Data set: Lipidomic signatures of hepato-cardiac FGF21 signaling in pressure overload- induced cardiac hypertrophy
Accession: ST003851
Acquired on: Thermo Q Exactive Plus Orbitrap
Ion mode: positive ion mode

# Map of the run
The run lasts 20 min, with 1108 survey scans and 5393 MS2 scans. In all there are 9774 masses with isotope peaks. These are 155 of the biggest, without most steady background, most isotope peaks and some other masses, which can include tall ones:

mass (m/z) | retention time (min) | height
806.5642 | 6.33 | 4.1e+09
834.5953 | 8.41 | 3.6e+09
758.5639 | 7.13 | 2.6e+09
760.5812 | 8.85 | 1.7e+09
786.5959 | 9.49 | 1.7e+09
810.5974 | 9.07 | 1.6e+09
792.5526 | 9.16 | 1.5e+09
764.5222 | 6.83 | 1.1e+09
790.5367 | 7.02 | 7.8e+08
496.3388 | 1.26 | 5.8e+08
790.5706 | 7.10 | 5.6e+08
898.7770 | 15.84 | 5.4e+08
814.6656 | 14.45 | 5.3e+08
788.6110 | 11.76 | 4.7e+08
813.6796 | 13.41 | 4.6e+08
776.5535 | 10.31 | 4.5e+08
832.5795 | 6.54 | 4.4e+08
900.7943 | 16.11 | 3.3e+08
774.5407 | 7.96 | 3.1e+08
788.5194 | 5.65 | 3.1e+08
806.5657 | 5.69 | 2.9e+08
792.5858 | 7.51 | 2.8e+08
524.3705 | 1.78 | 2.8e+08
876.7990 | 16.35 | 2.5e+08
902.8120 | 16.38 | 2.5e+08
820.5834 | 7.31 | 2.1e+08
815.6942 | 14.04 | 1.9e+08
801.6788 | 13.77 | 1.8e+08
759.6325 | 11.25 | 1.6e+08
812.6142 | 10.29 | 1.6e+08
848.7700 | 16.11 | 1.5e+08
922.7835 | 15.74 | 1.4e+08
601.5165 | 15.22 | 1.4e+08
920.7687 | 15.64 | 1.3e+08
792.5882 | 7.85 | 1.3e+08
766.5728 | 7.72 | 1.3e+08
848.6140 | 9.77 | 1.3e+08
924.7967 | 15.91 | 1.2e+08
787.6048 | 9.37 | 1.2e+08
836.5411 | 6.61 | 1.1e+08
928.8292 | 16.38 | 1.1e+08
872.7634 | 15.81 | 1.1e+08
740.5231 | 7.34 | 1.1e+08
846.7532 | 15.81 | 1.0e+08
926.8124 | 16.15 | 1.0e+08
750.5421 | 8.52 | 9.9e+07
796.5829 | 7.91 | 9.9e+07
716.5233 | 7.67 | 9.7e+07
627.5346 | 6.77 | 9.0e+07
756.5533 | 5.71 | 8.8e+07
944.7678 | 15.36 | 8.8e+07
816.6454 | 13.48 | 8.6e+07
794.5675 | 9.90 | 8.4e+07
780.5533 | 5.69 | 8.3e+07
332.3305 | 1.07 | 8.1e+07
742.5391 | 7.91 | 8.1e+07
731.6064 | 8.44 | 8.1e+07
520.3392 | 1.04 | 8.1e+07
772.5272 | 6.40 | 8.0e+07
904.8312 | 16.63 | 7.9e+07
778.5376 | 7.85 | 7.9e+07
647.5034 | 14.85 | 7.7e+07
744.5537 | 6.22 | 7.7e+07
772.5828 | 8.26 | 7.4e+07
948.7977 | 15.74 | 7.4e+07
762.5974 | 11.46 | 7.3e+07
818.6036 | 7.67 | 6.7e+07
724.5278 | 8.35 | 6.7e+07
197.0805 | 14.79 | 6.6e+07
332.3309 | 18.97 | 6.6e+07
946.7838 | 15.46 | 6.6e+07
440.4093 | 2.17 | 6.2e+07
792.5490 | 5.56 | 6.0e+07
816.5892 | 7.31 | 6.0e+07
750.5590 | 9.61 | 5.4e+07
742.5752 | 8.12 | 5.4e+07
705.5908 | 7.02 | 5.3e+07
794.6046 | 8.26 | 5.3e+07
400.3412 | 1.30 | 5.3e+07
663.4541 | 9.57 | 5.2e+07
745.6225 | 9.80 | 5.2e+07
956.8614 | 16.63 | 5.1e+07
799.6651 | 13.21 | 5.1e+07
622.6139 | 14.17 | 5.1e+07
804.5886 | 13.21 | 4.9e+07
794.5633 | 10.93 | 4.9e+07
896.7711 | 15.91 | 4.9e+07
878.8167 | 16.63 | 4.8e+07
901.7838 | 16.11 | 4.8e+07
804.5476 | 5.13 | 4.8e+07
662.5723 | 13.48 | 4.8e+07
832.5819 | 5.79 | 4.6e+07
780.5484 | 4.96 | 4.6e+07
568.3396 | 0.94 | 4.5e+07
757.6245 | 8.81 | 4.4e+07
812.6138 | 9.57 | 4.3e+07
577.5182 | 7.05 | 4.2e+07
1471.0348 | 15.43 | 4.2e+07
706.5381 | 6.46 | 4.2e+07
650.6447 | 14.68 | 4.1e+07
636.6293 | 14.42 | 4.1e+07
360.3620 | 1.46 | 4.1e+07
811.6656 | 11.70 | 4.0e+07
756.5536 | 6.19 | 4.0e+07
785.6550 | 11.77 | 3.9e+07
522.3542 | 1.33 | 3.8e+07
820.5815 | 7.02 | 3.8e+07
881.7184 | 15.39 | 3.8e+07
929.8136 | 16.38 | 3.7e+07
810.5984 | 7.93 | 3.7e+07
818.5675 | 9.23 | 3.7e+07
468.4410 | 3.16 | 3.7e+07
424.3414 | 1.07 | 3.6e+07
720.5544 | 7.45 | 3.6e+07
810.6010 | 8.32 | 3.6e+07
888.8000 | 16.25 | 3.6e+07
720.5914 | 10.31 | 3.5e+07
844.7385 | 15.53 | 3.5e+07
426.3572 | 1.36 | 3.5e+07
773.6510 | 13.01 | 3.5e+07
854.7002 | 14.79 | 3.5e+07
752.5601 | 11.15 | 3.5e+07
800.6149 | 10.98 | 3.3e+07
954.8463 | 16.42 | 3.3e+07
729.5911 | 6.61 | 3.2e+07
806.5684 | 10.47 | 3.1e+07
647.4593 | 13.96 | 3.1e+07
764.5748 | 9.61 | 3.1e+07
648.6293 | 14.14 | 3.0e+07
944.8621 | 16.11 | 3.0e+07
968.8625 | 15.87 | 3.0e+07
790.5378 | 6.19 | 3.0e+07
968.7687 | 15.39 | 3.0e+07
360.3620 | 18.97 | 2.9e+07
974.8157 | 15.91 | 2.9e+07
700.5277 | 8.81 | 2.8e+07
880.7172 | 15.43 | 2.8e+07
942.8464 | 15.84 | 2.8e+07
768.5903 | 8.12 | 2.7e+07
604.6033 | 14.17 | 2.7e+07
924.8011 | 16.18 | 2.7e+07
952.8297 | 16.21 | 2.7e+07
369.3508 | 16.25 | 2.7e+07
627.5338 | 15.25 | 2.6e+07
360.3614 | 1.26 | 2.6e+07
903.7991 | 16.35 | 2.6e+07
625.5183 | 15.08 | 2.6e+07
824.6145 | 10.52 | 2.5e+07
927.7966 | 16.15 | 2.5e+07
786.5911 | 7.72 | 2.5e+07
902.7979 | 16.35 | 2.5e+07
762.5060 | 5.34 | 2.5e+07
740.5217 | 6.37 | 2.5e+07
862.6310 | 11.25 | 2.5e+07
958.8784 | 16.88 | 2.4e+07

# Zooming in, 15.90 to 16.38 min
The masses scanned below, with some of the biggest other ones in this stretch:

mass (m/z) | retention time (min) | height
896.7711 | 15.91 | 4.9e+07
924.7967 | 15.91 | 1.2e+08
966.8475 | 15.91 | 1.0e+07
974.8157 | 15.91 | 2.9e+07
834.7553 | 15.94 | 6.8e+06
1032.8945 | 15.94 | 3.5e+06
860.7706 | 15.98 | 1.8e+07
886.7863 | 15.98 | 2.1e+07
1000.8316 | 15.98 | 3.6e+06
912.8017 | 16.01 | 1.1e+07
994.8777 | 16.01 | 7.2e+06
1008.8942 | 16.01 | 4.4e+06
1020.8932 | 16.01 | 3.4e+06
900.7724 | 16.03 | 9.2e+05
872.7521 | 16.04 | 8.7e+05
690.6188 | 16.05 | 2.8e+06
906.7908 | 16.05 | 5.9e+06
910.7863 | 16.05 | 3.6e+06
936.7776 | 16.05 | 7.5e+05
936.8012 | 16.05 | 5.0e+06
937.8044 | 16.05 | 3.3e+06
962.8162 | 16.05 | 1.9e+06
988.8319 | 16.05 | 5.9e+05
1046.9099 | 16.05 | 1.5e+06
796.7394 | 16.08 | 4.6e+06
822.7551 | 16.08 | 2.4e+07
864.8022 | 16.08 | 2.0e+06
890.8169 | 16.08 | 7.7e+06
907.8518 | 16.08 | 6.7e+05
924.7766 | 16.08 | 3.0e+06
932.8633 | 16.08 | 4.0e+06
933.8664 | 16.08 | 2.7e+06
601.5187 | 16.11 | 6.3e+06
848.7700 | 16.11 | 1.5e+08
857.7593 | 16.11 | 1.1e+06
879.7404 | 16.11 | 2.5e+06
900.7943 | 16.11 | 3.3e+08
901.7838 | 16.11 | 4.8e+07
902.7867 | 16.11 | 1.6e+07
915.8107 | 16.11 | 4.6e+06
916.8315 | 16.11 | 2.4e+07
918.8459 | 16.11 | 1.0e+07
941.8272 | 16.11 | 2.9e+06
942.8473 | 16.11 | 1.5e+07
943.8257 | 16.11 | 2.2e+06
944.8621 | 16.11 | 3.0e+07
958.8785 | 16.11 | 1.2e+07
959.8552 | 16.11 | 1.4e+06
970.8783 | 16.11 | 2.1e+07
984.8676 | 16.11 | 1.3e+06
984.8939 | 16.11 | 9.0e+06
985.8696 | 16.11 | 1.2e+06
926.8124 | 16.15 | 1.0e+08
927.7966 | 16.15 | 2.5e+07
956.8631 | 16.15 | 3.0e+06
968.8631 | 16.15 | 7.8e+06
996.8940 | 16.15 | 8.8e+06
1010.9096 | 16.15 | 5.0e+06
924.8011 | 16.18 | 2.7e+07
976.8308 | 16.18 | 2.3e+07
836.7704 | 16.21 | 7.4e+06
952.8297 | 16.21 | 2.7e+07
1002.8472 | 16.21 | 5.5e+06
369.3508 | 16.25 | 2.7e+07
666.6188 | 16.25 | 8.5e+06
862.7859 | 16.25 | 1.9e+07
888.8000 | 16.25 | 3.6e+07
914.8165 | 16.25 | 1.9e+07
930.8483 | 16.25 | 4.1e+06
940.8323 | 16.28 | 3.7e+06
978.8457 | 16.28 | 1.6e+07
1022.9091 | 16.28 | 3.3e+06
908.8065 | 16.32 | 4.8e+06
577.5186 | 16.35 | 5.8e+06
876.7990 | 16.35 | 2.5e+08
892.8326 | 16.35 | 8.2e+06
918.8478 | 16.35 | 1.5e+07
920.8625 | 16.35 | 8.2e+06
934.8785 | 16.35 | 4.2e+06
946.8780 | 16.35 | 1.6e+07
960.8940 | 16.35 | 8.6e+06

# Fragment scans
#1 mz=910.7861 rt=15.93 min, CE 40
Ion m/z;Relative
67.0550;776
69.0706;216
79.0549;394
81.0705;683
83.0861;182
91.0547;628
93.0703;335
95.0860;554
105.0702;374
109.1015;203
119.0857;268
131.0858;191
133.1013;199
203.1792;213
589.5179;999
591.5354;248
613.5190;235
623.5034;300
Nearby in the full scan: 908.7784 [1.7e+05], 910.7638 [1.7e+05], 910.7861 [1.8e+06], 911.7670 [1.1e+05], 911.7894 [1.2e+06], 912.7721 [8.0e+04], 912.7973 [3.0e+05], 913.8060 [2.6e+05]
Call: [M+NH4]+ of TG 55:6, C58H100O6 (rule-based lipid annotation). Sum composition; the individual chains are not resolved.
Peak formulas, by exact mass: m/z 623.5034 C41H67O4+; m/z 613.5190 C40H69O4+; m/z 591.5354 C38H71O4+; m/z 589.5179 C38H69O4+; m/z 203.1792 C15H23+; m/z 133.1013 C10H13+; m/z 131.0858 C10H11+; m/z 119.0857 C9H11+; m/z 109.1015 C8H13+; m/z 105.0702 C8H9+; m/z 95.0860 C7H11+; m/z 93.0703 C7H9+; m/z 91.0547 C7H7+; m/z 83.0861 C6H11+; m/z 81.0705 C6H9+; m/z 79.0549 C6H7+; m/z 69.0706 C5H9+; m/z 67.0550 C5H7+

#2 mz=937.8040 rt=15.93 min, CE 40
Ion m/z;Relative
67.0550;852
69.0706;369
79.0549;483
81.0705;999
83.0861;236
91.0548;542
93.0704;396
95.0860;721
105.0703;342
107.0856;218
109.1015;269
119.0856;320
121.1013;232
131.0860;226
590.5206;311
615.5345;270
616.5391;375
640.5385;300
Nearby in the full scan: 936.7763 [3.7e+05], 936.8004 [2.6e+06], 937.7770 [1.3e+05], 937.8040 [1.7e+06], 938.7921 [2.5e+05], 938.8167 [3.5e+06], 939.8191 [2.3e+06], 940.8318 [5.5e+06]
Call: Best ion formula, uncertain: C60H106NO6+.

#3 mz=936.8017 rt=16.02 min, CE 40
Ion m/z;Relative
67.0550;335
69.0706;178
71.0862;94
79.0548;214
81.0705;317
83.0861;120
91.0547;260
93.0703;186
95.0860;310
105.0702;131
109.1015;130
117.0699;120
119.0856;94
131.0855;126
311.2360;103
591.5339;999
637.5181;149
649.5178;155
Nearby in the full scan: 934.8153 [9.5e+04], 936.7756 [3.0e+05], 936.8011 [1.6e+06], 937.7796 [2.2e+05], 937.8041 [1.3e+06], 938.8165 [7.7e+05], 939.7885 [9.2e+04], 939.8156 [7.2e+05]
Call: Likely formula C60H102O6 ([M+NH4]+, ion C60H106NO6+). Likely class: Glycerolipids.
Peak formulas, by exact mass: m/z 649.5178 C43H69O4+; m/z 637.5181 C42H69O4+; m/z 591.5339 C38H71O4+; m/z 311.2360 C22H31O+; m/z 131.0855 C10H11+; m/z 119.0856 C9H11+; m/z 117.0699 C9H9+; m/z 109.1015 C8H13+; m/z 105.0702 C8H9+; m/z 95.0860 C7H11+; m/z 93.0703 C7H9+; m/z 91.0547 C7H7+; m/z 83.0861 C6H11+; m/z 81.0705 C6H9+; m/z 79.0548 C6H7+; m/z 71.0862 C5H11+; m/z 69.0706 C5H9+; m/z 67.0550 C5H7+

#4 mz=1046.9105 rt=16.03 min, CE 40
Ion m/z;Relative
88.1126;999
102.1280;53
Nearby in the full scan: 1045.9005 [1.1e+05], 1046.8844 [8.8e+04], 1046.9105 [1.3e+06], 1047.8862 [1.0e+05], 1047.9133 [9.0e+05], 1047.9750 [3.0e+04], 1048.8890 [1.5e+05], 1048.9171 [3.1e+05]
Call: Best ion formula, uncertain: C68H120NO6+.

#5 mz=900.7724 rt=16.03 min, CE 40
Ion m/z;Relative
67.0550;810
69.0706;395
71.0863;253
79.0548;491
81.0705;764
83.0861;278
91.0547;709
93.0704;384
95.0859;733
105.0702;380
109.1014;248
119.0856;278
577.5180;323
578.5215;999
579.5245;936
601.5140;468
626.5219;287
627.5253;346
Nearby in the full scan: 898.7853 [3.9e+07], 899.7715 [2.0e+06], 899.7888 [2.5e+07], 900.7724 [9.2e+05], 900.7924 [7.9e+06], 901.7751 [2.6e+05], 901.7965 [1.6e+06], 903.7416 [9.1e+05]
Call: Fragments with one fitting formula: 119.0856 C9H11+, 109.1014 C8H13+, 105.0702 C8H9+, 95.0859 C7H11+, 93.0704 C7H9+, 91.0547 C7H7+, 83.0861 C6H11+, 81.0705 C6H9+, 79.0548 C6H7+, 71.0863 C5H11+, 69.0706 C5H9+, 67.0550 C5H7+. Often a marker: 91.0547 (benzyl or tropylium); isomers are possible. Formula: undetermined. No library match. The spectrum may be mixed.

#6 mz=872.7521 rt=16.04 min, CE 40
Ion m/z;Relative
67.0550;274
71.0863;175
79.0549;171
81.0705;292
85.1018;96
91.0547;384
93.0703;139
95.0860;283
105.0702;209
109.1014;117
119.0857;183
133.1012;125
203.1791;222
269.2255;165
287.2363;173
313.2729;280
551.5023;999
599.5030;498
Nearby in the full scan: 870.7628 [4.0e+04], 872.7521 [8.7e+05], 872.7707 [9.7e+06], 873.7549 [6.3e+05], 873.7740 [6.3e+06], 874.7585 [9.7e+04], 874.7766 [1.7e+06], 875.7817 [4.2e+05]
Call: Fragments with one fitting formula: 133.1012 C10H13+, 119.0857 C9H11+, 109.1014 C8H13+, 105.0702 C8H9+, 95.0860 C7H11+, 93.0703 C7H9+, 91.0547 C7H7+, 85.1018 C6H13+, 81.0705 C6H9+, 79.0549 C6H7+, 71.0863 C5H11+, 67.0550 C5H7+. Often a marker: 91.0547 (benzyl or tropylium); isomers are possible. Formula: undetermined. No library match. The spectrum may be mixed.

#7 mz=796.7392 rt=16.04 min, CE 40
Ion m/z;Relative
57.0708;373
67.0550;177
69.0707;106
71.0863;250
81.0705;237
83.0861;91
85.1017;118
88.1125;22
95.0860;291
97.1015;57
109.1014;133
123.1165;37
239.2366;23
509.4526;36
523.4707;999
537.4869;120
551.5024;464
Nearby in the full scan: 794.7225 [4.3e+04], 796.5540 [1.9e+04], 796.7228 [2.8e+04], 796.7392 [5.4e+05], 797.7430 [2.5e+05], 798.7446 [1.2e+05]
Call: triacylglycerol; TG 46:0; C49H94O6; [M+NH4]+.
Peak formulas, by exact mass: m/z 551.5024 C35H67O4+; m/z 537.4869 C34H65O4+; m/z 523.4707 C33H63O4+; m/z 109.1014 C8H13+; m/z 97.1015 C7H13+; m/z 95.0860 C7H11+; m/z 85.1017 C6H13+; m/z 83.0861 C6H11+; m/z 81.0705 C6H9+; m/z 71.0863 C5H11+; m/z 69.0707 C5H9+; m/z 67.0550 C5H7+; m/z 57.0708 C4H9+

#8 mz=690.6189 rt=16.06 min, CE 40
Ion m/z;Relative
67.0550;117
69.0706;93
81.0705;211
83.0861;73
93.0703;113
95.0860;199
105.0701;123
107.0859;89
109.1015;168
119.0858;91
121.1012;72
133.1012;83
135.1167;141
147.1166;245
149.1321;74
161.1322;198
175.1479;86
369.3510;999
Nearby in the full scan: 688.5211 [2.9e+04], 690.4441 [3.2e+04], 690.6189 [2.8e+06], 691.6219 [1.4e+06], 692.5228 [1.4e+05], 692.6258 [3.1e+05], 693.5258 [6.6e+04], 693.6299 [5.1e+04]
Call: [M+NH4]+ of CE 20:4, C47H76O2 (rule-based lipid annotation).
Peak formulas, by exact mass: m/z 369.3510 C27H45+; m/z 175.1479 C13H19+; m/z 161.1322 C12H17+; m/z 149.1321 C11H17+; m/z 147.1166 C11H15+; m/z 135.1167 C10H15+; m/z 133.1012 C10H13+; m/z 121.1012 C9H13+; m/z 119.0858 C9H11+; m/z 109.1015 C8H13+; m/z 107.0859 C8H11+; m/z 105.0701 C8H9+; m/z 95.0860 C7H11+; m/z 93.0703 C7H9+; m/z 83.0861 C6H11+; m/z 81.0705 C6H9+; m/z 69.0706 C5H9+; m/z 67.0550 C5H7+

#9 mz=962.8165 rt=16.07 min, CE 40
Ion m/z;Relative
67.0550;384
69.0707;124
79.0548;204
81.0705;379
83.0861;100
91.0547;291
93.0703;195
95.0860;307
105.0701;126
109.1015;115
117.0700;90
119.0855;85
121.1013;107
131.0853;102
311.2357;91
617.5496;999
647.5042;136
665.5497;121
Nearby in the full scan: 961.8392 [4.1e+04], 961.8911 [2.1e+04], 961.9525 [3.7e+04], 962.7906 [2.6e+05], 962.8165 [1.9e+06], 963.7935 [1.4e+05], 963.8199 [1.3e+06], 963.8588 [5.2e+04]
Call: triacylglycerol; TG 59:8; C62H104O6; [M+NH4]+. Only the total of carbons and double bonds is known.
Peak formulas, by exact mass: m/z 665.5497 C44H73O4+; m/z 647.5042 C43H67O4+; m/z 617.5496 C40H73O4+; m/z 131.0853 C10H11+; m/z 121.1013 C9H13+; m/z 119.0855 C9H11+; m/z 117.0700 C9H9+; m/z 109.1015 C8H13+; m/z 105.0701 C8H9+; m/z 95.0860 C7H11+; m/z 93.0703 C7H9+; m/z 91.0547 C7H7+; m/z 83.0861 C6H11+; m/z 81.0705 C6H9+; m/z 79.0548 C6H7+; m/z 69.0707 C5H9+; m/z 67.0550 C5H7+

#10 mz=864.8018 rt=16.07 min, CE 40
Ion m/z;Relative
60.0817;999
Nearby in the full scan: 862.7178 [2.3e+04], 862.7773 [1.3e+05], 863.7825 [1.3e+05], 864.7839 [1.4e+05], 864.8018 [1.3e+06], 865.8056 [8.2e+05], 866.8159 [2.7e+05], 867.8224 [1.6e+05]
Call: Best ion formula, uncertain: C54H106NO6+. A better scan would help confirm this.
Peak formulas, by exact mass: m/z 60.0817 C3H10N+

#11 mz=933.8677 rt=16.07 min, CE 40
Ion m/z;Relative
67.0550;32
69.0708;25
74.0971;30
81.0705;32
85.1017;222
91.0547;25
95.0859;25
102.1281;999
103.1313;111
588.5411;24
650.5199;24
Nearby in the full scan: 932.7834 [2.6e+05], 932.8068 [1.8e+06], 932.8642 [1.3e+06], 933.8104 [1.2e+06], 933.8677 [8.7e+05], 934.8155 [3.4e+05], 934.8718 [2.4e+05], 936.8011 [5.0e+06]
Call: Best ion formula, uncertain: C59H114NO6+. The selected precursor is its M+1 isotope peak. The spectrum may be mixed.

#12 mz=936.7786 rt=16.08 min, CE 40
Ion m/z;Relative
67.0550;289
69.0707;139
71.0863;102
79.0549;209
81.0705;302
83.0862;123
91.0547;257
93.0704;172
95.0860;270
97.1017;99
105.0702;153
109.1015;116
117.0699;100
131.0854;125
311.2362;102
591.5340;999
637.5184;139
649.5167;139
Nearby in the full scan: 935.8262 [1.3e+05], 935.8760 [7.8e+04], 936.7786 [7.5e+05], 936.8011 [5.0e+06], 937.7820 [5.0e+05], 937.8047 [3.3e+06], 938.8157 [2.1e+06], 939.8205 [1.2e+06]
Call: Fragments with one fitting formula: 131.0854 C10H11+, 117.0699 C9H9+, 109.1015 C8H13+, 105.0702 C8H9+, 97.1017 C7H13+, 95.0860 C7H11+, 93.0704 C7H9+, 91.0547 C7H7+, 83.0862 C6H11+, 81.0705 C6H9+, 79.0549 C6H7+, 71.0863 C5H11+, 69.0707 C5H9+, 67.0550 C5H7+. Often a marker: 91.0547 (benzyl or tropylium); isomers are possible. Formula: undetermined. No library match. The spectrum may be mixed.

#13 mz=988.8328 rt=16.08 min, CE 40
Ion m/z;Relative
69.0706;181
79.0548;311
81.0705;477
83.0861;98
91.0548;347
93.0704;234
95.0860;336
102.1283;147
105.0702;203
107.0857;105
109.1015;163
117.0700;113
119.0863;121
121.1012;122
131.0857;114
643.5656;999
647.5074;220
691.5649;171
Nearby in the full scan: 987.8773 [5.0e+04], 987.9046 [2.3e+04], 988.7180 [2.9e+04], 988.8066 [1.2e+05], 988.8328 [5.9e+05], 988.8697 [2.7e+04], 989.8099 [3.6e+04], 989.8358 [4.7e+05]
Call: Best ion formula, uncertain: C64H110NO6+.
Peak formulas, by exact mass: m/z 691.5649 C46H75O4+; m/z 647.5074 C43H67O4+; m/z 643.5656 C42H75O4+; m/z 131.0857 C10H11+; m/z 121.1012 C9H13+; m/z 119.0863 C9H11+; m/z 117.0700 C9H9+; m/z 109.1015 C8H13+; m/z 107.0857 C8H11+; m/z 105.0702 C8H9+; m/z 95.0860 C7H11+; m/z 93.0704 C7H9+; m/z 91.0548 C7H7+; m/z 83.0861 C6H11+; m/z 81.0705 C6H9+; m/z 79.0548 C6H7+; m/z 69.0706 C5H9+

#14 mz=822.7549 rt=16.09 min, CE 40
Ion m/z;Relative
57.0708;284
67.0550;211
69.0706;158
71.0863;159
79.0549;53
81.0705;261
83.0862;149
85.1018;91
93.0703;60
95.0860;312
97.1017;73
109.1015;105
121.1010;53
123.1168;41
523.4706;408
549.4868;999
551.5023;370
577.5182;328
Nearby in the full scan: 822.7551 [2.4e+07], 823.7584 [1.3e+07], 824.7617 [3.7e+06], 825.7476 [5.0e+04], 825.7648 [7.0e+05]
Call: Level 3: TG 48:1 | C51H96O6 | [M+NH4]+.
Peak formulas, by exact mass: m/z 577.5182 C37H69O4+; m/z 551.5023 C35H67O4+; m/z 549.4868 C35H65O4+; m/z 523.4706 C33H63O4+; m/z 123.1168 C9H15+; m/z 121.1010 C9H13+; m/z 109.1015 C8H13+; m/z 97.1017 C7H13+; m/z 95.0860 C7H11+; m/z 93.0703 C7H9+; m/z 85.1018 C6H13+; m/z 83.0862 C6H11+; m/z 81.0705 C6H9+; m/z 79.0549 C6H7+; m/z 71.0863 C5H11+; m/z 69.0706 C5H9+; m/z 67.0550 C5H7+; m/z 57.0708 C4H9+

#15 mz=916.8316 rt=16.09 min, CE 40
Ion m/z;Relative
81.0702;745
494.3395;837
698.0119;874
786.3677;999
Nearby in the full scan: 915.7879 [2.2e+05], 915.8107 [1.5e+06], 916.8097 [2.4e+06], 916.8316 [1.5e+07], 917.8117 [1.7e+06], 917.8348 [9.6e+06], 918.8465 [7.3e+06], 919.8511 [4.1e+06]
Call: Best ion formula, uncertain: C58H110NO6+. Some main peaks are unassigned, so the spectrum may be mixed.

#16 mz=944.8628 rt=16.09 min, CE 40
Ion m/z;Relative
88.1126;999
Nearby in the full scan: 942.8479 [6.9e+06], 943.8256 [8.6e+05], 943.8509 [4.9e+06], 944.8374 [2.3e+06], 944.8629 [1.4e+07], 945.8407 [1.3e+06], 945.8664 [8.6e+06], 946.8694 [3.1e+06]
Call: Best ion formula, uncertain: C60H114NO6+.

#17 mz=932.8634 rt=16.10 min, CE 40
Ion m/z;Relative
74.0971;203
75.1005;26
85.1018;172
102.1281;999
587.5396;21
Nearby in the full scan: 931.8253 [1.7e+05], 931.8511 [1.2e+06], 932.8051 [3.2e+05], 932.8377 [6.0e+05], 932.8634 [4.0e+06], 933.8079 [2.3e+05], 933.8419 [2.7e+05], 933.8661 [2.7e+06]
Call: Best ion formula, uncertain: C59H114NO6+.
Peak formulas, by exact mass: m/z 85.1018 C6H13+

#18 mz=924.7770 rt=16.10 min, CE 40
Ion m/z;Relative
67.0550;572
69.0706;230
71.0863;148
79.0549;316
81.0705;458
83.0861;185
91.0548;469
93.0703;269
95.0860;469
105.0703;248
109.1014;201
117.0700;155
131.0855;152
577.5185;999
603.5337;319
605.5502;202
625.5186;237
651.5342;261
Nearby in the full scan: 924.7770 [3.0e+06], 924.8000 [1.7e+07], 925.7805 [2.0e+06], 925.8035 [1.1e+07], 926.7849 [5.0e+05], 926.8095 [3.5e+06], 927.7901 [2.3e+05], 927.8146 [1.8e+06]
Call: Fragments with one fitting formula: 131.0855 C10H11+, 117.0700 C9H9+, 109.1014 C8H13+, 105.0703 C8H9+, 95.0860 C7H11+, 93.0703 C7H9+, 91.0548 C7H7+, 83.0861 C6H11+, 81.0705 C6H9+, 79.0549 C6H7+, 71.0863 C5H11+, 69.0706 C5H9+, 67.0550 C5H7+. Often a marker: 91.0548 (benzyl or tropylium); isomers are possible. Formula: undetermined. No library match. The spectrum may be mixed.

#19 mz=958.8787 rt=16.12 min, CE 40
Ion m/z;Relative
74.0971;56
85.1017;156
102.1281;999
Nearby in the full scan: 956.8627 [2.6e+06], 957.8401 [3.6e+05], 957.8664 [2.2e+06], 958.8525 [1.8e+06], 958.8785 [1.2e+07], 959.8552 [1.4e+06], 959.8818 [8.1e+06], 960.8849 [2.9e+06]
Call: Best ion formula, uncertain: C61H116NO6+.
Peak formulas, by exact mass: m/z 85.1017 C6H13+

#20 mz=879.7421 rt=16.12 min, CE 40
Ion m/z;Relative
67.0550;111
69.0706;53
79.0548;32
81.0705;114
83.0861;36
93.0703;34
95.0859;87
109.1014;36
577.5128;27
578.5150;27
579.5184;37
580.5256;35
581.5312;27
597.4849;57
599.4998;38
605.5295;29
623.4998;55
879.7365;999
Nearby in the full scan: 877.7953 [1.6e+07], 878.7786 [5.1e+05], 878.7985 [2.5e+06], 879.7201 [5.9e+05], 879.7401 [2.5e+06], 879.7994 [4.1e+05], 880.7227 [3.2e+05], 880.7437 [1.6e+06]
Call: Fragments with one fitting formula: 109.1014 C8H13+, 95.0859 C7H11+, 93.0703 C7H9+, 83.0861 C6H11+, 81.0705 C6H9+, 79.0548 C6H7+, 69.0706 C5H9+, 67.0550 C5H7+. Formula: undetermined. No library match.

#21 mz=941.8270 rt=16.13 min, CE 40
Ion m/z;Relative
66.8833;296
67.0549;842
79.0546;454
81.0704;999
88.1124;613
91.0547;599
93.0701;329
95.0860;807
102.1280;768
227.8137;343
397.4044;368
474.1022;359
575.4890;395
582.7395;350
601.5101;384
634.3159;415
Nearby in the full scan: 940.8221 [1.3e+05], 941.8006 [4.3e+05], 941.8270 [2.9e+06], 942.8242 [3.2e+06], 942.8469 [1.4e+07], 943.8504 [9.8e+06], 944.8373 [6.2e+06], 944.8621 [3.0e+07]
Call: Ion formula C59H109N2O6+; adduct and structure open. Another ion of the same compound would help confirm this.
Peak formulas, by exact mass: m/z 601.5101 C38H67NO4+•; m/z 575.4890 C36H65NO4+•; m/z 397.4044 C26H53O2+; m/z 102.1280 C6H16N+; m/z 95.0860 C7H11+; m/z 93.0701 C7H9+; m/z 91.0547 C7H7+; m/z 88.1124 C5H14N+; m/z 81.0704 C6H9+; m/z 79.0546 C6H7+; m/z 67.0549 C5H7+

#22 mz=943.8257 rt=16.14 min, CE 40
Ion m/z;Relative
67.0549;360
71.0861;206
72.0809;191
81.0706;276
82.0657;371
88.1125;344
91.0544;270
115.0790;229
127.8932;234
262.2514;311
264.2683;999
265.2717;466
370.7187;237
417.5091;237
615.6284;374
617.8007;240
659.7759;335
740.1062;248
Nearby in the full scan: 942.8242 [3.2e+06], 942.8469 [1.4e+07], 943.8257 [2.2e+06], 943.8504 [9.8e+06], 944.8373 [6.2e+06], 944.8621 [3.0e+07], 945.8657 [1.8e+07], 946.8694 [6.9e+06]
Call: Fragments with one fitting formula: 91.0544 C7H7+, 88.1125 C5H14N+, 82.0657 C5H8N+, 81.0706 C6H9+, 72.0809 C4H10N+, 71.0861 C5H11+, 67.0549 C5H7+. Often a marker: 91.0544 (benzyl or tropylium); isomers are possible. Formula: undetermined. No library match. The spectrum may be mixed.

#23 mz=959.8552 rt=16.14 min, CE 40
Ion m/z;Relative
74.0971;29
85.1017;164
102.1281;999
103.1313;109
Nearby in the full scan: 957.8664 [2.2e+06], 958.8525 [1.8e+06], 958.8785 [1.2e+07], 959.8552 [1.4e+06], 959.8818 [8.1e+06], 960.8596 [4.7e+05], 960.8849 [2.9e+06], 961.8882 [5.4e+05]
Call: Fragments with one fitting formula: 102.1281 C6H16N+, 85.1017 C6H13+. Formula: undetermined. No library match. The spectrum may be mixed.

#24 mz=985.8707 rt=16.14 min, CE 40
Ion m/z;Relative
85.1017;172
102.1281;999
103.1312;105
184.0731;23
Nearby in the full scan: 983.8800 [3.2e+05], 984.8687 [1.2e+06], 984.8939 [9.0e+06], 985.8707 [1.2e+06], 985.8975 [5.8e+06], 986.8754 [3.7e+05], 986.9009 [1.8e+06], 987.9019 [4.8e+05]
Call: Fragments with one fitting formula: 102.1281 C6H16N+, 85.1017 C6H13+. Formula: undetermined. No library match. The spectrum may be mixed.

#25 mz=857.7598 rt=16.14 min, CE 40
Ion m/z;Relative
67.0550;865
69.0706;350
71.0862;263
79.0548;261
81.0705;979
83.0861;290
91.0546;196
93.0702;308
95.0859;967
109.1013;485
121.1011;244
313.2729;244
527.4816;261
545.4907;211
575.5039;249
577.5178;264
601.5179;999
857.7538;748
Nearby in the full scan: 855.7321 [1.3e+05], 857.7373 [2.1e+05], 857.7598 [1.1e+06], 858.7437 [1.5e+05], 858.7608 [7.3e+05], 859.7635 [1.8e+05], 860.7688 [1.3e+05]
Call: Fragments with one fitting formula: 121.1011 C9H13+, 109.1013 C8H13+, 95.0859 C7H11+, 93.0702 C7H9+, 91.0546 C7H7+, 83.0861 C6H11+, 81.0705 C6H9+, 79.0548 C6H7+, 71.0862 C5H11+, 69.0706 C5H9+, 67.0550 C5H7+. Often a marker: 91.0546 (benzyl or tropylium); isomers are possible. Formula: undetermined. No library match.

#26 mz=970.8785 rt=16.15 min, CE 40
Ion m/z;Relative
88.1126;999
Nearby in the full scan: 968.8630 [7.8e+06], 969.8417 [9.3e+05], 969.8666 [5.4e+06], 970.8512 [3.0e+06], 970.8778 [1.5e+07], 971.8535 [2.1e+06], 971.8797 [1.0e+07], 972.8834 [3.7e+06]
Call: Ion formula C62H116NO6+; adduct and structure open.

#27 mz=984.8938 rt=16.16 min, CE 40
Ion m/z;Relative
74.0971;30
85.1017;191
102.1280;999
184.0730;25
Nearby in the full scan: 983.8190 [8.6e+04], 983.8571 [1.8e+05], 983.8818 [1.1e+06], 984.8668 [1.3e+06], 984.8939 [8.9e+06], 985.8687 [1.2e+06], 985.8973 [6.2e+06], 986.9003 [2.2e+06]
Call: Best ion formula, uncertain: C63H118NO6+.
Peak formulas, by exact mass: m/z 85.1017 C6H13+

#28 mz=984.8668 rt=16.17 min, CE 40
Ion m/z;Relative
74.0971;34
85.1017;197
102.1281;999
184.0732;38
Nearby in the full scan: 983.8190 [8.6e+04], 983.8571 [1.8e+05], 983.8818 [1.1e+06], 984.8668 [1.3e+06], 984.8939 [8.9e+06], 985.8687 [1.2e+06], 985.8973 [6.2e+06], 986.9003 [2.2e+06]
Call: Fragments with one fitting formula: 102.1281 C6H16N+, 85.1017 C6H13+. Formula: undetermined. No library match. The spectrum may be mixed.

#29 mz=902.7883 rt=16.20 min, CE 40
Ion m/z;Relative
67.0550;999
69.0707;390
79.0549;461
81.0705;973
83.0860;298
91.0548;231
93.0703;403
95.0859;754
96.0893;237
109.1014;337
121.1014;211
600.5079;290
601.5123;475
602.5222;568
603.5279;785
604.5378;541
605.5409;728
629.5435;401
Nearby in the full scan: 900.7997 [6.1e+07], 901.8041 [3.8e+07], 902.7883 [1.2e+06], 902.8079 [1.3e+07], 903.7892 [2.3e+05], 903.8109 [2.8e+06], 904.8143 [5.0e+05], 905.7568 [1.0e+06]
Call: Fragments with one fitting formula: 121.1014 C9H13+, 109.1014 C8H13+, 95.0859 C7H11+, 93.0703 C7H9+, 91.0548 C7H7+, 83.0860 C6H11+, 81.0705 C6H9+, 79.0549 C6H7+, 69.0707 C5H9+, 67.0550 C5H7+. Often a marker: 91.0548 (benzyl or tropylium); isomers are possible. Formula: undetermined. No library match. The spectrum may be mixed.

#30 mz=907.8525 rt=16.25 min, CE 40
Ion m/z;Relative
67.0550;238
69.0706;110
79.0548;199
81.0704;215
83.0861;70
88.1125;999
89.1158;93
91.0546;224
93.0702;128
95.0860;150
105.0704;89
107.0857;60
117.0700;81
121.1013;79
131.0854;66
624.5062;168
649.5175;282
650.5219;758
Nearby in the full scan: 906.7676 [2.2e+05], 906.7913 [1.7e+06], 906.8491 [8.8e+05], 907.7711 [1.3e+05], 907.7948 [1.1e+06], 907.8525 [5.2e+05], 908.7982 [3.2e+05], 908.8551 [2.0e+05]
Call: Ion formula C57H112NO6+; adduct and structure open. The selected precursor is its M+1 isotope peak. The spectrum may be mixed.

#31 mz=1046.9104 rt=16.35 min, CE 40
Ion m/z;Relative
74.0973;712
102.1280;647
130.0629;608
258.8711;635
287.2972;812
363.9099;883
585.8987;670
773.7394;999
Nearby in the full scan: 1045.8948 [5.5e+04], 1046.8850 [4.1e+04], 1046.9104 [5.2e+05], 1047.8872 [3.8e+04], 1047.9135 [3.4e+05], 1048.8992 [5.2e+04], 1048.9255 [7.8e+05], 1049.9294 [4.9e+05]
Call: Best ion formula, uncertain: C68H120NO6+. Likely class: Glycerolipids.
Peak formulas, by exact mass: m/z 773.7394 C51H97O4+; m/z 287.2972 C18H39O2+

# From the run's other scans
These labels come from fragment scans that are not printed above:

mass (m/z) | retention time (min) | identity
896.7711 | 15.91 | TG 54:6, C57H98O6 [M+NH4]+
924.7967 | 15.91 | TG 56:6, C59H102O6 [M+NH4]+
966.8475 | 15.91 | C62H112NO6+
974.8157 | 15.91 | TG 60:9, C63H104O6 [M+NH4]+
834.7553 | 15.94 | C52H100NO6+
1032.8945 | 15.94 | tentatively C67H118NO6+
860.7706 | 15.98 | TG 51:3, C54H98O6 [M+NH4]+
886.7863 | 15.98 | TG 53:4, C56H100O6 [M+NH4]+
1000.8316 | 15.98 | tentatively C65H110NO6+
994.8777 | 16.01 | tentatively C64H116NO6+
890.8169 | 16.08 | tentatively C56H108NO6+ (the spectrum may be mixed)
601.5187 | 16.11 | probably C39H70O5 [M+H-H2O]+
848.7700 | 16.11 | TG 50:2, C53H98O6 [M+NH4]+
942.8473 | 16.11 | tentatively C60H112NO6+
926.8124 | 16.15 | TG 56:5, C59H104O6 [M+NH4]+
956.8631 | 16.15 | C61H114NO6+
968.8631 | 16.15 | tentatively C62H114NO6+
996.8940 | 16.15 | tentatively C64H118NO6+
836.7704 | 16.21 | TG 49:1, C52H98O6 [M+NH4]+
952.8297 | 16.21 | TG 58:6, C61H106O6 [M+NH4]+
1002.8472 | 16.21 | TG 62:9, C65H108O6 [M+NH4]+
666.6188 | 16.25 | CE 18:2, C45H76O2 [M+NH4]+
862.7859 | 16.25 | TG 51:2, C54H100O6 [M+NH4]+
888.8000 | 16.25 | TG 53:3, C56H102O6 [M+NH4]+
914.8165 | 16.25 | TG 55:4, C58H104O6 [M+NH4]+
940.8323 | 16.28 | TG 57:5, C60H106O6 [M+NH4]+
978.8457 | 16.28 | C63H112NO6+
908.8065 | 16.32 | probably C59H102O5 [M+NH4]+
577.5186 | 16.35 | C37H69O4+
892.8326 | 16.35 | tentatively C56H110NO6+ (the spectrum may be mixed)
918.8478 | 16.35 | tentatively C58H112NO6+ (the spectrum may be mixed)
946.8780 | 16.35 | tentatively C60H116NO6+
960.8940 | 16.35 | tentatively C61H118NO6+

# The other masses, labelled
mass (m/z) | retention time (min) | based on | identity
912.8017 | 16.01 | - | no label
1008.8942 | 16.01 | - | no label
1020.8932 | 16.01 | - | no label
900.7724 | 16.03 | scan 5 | no label
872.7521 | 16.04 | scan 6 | no label
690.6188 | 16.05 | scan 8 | CE 20:4, C47H76O2 [M+NH4]+
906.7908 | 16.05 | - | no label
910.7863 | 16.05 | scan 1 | TG 55:6, C58H100O6 [M+NH4]+
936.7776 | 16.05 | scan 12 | no label
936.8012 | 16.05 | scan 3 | probably C60H102O6 [M+NH4]+
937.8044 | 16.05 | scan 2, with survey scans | probably an isotope peak of 936.8012
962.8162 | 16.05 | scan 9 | TG 59:8, C62H104O6 [M+NH4]+
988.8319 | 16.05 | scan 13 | tentatively C64H110NO6+
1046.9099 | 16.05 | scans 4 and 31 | tentatively C68H120NO6+
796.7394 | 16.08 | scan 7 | TG 46:0, C49H94O6 [M+NH4]+
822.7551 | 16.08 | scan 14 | TG 48:1, C51H96O6 [M+NH4]+
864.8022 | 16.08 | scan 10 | tentatively C54H106NO6+
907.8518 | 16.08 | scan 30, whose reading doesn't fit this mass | no label
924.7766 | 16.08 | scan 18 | no label
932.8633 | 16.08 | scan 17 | tentatively C59H114NO6+
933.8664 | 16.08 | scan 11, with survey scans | probably an isotope peak of 932.8633
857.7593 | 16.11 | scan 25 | no label
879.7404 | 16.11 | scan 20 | no label
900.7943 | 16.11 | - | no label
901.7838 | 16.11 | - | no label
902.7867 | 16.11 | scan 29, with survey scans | probably an isotope peak of 900.7943
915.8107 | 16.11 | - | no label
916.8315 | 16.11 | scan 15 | tentatively C58H110NO6+ (the spectrum may be mixed)
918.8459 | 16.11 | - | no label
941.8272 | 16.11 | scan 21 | probably C59H109N2O6+
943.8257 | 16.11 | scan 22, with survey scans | probably an isotope peak of 941.8272
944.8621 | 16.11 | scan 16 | tentatively C60H114NO6+
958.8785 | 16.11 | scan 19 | tentatively C61H116NO6+
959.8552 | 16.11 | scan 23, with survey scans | probably an isotope peak of 958.8524
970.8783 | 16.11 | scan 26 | C62H116NO6+
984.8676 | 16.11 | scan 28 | no label
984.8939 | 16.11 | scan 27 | tentatively C63H118NO6+
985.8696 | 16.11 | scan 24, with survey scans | probably an isotope peak of 984.8676
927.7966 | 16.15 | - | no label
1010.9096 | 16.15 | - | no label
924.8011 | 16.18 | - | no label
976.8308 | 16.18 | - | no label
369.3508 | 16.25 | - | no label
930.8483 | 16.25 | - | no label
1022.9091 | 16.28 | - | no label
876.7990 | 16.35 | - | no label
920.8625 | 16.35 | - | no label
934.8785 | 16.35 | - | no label